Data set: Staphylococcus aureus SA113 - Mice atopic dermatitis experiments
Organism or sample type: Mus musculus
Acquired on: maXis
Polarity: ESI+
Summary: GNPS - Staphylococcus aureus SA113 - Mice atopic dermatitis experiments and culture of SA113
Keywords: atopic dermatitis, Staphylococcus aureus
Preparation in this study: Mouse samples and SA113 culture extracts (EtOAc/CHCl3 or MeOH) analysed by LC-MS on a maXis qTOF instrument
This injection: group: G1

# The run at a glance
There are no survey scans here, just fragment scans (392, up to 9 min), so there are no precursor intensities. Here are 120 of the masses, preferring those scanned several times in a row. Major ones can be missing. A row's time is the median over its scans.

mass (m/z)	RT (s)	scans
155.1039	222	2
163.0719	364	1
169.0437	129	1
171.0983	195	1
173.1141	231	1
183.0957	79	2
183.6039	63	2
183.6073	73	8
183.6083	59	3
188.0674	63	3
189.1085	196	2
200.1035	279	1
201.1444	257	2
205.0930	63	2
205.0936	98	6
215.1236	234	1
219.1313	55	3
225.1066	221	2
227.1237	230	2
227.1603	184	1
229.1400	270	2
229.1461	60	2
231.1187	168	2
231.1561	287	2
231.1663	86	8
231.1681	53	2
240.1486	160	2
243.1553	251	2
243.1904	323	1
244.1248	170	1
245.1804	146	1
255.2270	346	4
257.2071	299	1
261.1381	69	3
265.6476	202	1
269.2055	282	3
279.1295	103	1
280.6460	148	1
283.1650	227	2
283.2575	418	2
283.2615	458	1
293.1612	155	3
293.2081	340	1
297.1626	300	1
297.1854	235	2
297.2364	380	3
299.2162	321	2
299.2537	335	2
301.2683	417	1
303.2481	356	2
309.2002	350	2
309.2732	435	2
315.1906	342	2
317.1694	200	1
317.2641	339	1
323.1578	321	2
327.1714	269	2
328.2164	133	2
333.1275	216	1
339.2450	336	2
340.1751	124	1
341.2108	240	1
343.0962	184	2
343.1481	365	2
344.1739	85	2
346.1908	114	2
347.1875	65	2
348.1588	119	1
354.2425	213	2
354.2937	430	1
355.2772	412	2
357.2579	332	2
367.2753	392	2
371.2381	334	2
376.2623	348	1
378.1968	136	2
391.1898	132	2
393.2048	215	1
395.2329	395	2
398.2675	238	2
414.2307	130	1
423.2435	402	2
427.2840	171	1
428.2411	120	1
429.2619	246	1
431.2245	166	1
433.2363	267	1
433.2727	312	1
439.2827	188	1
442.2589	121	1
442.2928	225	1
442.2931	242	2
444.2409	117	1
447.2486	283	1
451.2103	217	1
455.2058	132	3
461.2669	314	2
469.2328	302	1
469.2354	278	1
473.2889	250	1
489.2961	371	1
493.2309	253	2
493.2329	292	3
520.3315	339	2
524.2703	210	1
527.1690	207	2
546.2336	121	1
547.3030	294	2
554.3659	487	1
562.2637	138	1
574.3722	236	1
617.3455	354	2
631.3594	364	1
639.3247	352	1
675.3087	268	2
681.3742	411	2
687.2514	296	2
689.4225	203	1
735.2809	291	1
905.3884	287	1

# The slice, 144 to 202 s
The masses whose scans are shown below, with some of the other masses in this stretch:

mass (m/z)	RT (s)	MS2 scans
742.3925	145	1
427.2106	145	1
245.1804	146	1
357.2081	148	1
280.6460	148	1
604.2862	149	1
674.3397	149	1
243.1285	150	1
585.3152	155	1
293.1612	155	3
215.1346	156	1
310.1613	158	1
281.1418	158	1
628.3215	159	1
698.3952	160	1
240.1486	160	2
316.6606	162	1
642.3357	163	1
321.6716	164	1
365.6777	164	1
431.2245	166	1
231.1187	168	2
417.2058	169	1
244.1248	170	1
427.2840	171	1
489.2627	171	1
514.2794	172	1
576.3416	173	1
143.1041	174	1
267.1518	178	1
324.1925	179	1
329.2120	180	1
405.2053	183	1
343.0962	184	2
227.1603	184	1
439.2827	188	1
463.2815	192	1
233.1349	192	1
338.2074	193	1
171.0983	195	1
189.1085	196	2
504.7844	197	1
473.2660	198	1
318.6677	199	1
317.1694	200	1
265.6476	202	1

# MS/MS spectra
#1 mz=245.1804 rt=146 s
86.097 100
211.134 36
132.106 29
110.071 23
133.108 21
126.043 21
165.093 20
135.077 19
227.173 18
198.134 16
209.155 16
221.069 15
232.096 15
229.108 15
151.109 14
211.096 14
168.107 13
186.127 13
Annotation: Precursor loses H2O to 227.173. Small ions: 86.097 C5H12N+. Possible markers: 86.097 (leucine or isoleucine immonium).

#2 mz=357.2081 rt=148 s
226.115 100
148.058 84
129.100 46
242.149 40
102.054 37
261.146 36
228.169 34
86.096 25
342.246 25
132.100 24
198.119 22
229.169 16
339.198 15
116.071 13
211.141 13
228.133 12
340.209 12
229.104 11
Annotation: Precursor loses C5H7NO3 to 228.169. Small ions: 116.071 C5H10NO2+, 102.054 C4H8NO2+, 86.096 C5H12N+. Possible markers: 86.096 (leucine or isoleucine immonium).

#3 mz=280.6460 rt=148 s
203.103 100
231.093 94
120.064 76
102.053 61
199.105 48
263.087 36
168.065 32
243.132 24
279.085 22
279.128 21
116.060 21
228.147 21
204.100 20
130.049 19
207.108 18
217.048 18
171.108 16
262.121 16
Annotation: No annotation.

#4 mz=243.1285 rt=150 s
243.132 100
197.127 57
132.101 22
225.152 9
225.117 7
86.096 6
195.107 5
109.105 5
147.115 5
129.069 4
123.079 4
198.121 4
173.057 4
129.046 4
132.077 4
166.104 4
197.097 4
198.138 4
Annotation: Precursor loses CH2O2 to 197.127. Small ions: 86.096 C5H12N+.

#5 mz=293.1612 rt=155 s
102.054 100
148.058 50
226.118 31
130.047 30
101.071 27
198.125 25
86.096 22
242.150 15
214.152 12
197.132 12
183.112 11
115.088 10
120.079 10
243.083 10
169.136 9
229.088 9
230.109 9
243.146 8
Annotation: Small ions: 115.088 C5H11N2O+, 102.054 C4H8NO2+, 101.071 C4H9N2O+, 86.096 C5H12N+. Possible markers: 86.096 (leucine or isoleucine immonium).

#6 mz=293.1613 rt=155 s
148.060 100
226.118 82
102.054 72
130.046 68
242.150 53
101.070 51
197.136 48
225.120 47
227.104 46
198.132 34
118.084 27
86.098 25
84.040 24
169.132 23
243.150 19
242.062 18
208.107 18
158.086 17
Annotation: Small ions: 102.054 C4H8NO2+, 101.070 C4H9N2O+, 86.098 C5H12N+. Possible markers: 86.098 (leucine or isoleucine immonium).

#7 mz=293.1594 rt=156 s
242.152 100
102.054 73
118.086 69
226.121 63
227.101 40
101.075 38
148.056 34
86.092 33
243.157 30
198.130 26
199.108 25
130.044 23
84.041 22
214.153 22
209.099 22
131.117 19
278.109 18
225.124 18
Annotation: Small ions: 118.086 C5H12NO2+, 102.054 C4H8NO2+.

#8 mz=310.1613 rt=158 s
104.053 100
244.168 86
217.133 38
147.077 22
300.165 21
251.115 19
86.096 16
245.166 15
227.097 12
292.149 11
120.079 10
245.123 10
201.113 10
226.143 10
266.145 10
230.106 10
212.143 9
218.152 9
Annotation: Small ions: 86.096 C5H12N+. Possible markers: 86.096 (leucine or isoleucine immonium).

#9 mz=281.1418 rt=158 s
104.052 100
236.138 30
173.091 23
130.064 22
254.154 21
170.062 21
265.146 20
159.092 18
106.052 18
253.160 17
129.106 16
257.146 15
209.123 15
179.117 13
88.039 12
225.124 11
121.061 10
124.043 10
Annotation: Unknown.

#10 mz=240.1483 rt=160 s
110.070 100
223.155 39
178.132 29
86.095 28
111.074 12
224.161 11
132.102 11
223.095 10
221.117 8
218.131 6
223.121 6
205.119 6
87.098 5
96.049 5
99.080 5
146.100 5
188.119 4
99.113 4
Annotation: Best ion formula, uncertain: C15H18N3+.
Peak formulas, by exact mass: 188.119 C11H14N3+ loss of C4H4; 110.070 C5H8N3+ loss of C10H10; 86.095 C5H12N+ loss of C10H6N2

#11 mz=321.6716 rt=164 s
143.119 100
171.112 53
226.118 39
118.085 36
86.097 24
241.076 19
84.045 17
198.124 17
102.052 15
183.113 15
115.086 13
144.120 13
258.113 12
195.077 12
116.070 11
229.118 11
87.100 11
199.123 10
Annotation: Small ions: 116.070 C5H10NO2+, 115.086 C5H11N2O+, 86.097 C5H12N+, 84.045 C4H6NO+. Possible markers: 84.045 (glutamate or glutamine fragment).

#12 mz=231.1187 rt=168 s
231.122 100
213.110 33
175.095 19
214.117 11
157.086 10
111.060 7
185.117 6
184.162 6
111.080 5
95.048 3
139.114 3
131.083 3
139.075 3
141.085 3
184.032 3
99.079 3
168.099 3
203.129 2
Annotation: Candidate ion formulas, none certain: C9H20NaO5+, score 0.12. Precursor loses H2O to 213.110, CH2O2 to 185.117.

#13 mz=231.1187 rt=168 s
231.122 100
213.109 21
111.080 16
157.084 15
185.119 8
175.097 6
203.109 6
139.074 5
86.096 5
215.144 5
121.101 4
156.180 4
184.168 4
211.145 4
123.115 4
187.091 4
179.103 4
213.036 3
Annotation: Precursor loses H2O to 213.109. Small ions: 86.096 C5H12N+.

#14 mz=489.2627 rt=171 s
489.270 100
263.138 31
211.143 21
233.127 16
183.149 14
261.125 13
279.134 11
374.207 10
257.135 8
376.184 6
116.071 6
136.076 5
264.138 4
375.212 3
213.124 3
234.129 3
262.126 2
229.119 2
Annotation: [M+H]+ of C25H36N4O6; a weak lead is CC(C)CC(N)C(=O)N1CCCC1C(=O)NC(Cc1ccc(O)cc1)C(=O)N1CCCC1C(=O)O or something close to it.
Chance of each structure for C25H36N4O6 [M+H]+: CC(C)CC(N)C(=O)N1CCCC1C(=O)NC(Cc1ccc(O)cc1)C(=O)N1CCCC1C(=O)O, p=19%; CCC(C)C(N)C(=O)N1CCCC1C(=O)NC(Cc1ccc(O)cc1)C(=O)N1CCCC1C(=O)O (in silico), p=4%; none of these, p=77%
Peak formulas, by exact mass: 489.270 C25H37N4O6+ (precursor); 376.184 C19H26N3O5+ loss of C6H11NO; 374.207 C20H28N3O4+ loss of C5H9NO2; 279.134 C14H19N2O4+; 264.138 C18H18NO+; 261.125 C14H17N2O3+; 257.135 C20H17+; 229.119 C10H17N2O4+; 213.124 C10H17N2O3+; 211.143 C11H19N2O2+; 183.149 C10H19N2O+; 136.076 C8H10NO+; 116.071 C5H10NO2+

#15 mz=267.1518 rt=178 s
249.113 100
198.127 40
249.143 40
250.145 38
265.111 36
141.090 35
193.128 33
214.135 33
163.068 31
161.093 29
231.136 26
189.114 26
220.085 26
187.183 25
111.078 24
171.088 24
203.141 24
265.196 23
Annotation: Best ion formula, uncertain: C13H24NaO4+. A better scan would help confirm this.

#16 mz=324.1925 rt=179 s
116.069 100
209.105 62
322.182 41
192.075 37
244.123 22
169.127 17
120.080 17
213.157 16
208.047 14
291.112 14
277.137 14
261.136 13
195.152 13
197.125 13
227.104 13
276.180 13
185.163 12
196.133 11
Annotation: Precursor loses C5H7NO3 to 195.152. Small ions: 116.069 C5H10NO2+.

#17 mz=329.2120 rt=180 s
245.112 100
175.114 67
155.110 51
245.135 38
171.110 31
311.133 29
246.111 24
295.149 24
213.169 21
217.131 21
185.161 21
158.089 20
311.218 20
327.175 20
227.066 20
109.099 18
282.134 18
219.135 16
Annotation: No annotation.

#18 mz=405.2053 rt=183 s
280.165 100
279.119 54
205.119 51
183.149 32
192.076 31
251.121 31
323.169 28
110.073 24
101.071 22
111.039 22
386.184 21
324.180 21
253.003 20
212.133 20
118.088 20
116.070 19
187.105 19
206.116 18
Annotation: Small ions: 116.070 C5H10NO2+, 101.071 C4H9N2O+.

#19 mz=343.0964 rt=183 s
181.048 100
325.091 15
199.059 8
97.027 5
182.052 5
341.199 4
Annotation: [M+H-H2O]+ of C15H20O10; a weak lead is COc1cc(C(=O)OCC2OC(O)C(O)C(O)C2O)cc(OC)c1O or something close to it.
Peak formulas, by exact mass: 325.091 C15H17O8+ loss of H2O; 199.059 C9H11O5+ loss of C6H8O4; 181.048 C9H9O4+ loss of C6H10O5

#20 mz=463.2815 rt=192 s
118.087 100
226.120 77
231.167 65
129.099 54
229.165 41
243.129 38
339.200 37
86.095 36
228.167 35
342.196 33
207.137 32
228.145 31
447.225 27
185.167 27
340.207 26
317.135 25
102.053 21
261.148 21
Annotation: Small ions: 118.087 C5H12NO2+, 86.095 C5H12N+. Possible markers: 86.095 (leucine or isoleucine immonium).

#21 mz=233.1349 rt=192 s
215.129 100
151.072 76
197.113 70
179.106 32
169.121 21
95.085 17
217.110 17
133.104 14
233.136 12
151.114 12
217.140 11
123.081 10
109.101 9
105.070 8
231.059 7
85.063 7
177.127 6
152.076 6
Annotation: Precursor loses 3 H2O to 179.106, CH2O2 + H2O to 169.121.

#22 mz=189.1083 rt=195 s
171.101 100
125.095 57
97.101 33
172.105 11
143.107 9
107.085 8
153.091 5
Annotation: [M+H]+ of C9H16O4; best candidate, uncertain: Azelaic acid, O=C(O)CCCCCCCC(=O)O. Likely class: Fatty Acyls.
Chance of each structure for C9H16O4 [M+H]+: Azelaic acid, O=C(O)CCCCCCCC(=O)O, p=69%; none of these, p=31%
Peak formulas, by exact mass: 171.101 C9H15O3+ loss of H2O; 153.091 C9H13O2+ loss of 2 H2O; 143.107 C8H15O2+ loss of CH2O2; 125.095 C8H13O+ loss of CH2O2 + H2O; 107.085 C8H11+; 97.101 C7H13+ loss of C2H4O4

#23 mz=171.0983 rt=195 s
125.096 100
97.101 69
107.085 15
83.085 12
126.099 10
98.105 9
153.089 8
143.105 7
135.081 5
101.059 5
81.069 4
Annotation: Comes out with scan 22, and the two masses fit one molecule, C9H16O4, as [M+H]+ there and [M+H-H2O]+ here. Without that clue: Candidate ion formulas, none certain: C7H16NaO3+, score 0.12. Precursor loses CH2O2 + H2O to 107.085.

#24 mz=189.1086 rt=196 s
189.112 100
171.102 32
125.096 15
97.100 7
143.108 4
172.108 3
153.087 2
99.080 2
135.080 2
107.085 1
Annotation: Likely Azelaic acid, O=C(O)CCCCCCCC(=O)O (C9H16O4, [M+H]+).
Chance of each structure for C9H16O4 [M+H]+: Azelaic acid, O=C(O)CCCCCCCC(=O)O, p=70%; none of these, p=30%
Peak formulas, by exact mass: 189.112 C9H17O4+ (precursor); 171.102 C9H15O3+ loss of H2O; 143.108 C8H15O2+ loss of CH2O2; 135.080 C9H11O+ loss of 3 H2O; 125.096 C8H13O+ loss of CH2O2 + H2O; 107.085 C8H11+; 99.080 C6H11O+ loss of C3H6O3; 97.100 C7H13+ loss of C2H4O4

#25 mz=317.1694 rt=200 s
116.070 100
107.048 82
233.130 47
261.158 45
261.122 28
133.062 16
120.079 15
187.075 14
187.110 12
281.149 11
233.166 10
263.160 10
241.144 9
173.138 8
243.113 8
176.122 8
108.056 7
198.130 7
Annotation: Candidate ion formulas, none certain: C14H25N2O6+, score 0.22. Small ions: 116.070 C5H10NO2+.

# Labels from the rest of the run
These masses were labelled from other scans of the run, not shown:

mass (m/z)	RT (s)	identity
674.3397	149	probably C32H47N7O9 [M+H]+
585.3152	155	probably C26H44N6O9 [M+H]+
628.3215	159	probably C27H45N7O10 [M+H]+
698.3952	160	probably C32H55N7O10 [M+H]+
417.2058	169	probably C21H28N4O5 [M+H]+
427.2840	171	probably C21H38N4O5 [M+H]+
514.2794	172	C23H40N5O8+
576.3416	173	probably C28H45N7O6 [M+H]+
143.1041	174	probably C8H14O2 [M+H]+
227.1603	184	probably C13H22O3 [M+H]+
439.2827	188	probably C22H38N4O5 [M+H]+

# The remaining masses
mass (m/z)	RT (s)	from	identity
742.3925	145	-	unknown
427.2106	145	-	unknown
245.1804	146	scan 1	unknown
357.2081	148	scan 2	unknown
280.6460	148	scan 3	unknown
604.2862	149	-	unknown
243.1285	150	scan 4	unknown
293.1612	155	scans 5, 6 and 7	unknown
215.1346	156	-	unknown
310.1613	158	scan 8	unknown
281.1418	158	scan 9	unknown
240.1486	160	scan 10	tentatively C15H18N3+
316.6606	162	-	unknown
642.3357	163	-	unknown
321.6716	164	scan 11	unknown
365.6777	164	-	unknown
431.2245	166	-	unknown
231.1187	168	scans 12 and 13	unknown
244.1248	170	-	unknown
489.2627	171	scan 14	tentatively CC(C)CC(N)C(=O)N1CCCC1C(=O)NC(Cc1ccc(O)cc1)C(=O)N1CCCC1C(=O)O or an isomer, C25H36N4O6 [M+H]+
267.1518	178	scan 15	tentatively C13H24NaO4+
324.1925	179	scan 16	unknown
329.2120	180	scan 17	unknown
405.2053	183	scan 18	unknown
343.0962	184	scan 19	tentatively COc1cc(C(=O)OCC2OC(O)C(O)C(O)C2O)cc(OC)c1O or an isomer, C15H20O10 [M+H-H2O]+
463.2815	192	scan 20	unknown
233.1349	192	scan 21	unknown
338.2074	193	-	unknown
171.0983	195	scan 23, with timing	probably [M+H-H2O]+ of the molecule that gives 189.1085 (likely Azelaic acid)
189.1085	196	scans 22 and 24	likely Azelaic acid, C9H16O4 [M+H]+
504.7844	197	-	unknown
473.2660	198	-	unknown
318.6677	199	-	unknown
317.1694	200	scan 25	unknown
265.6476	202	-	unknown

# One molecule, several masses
- At 196 s, 2 masses probably come from one molecule, likely Azelaic acid (C9H16O4): 189.1085 [M+H]+ and 171.0983 [M+H-H2O]+.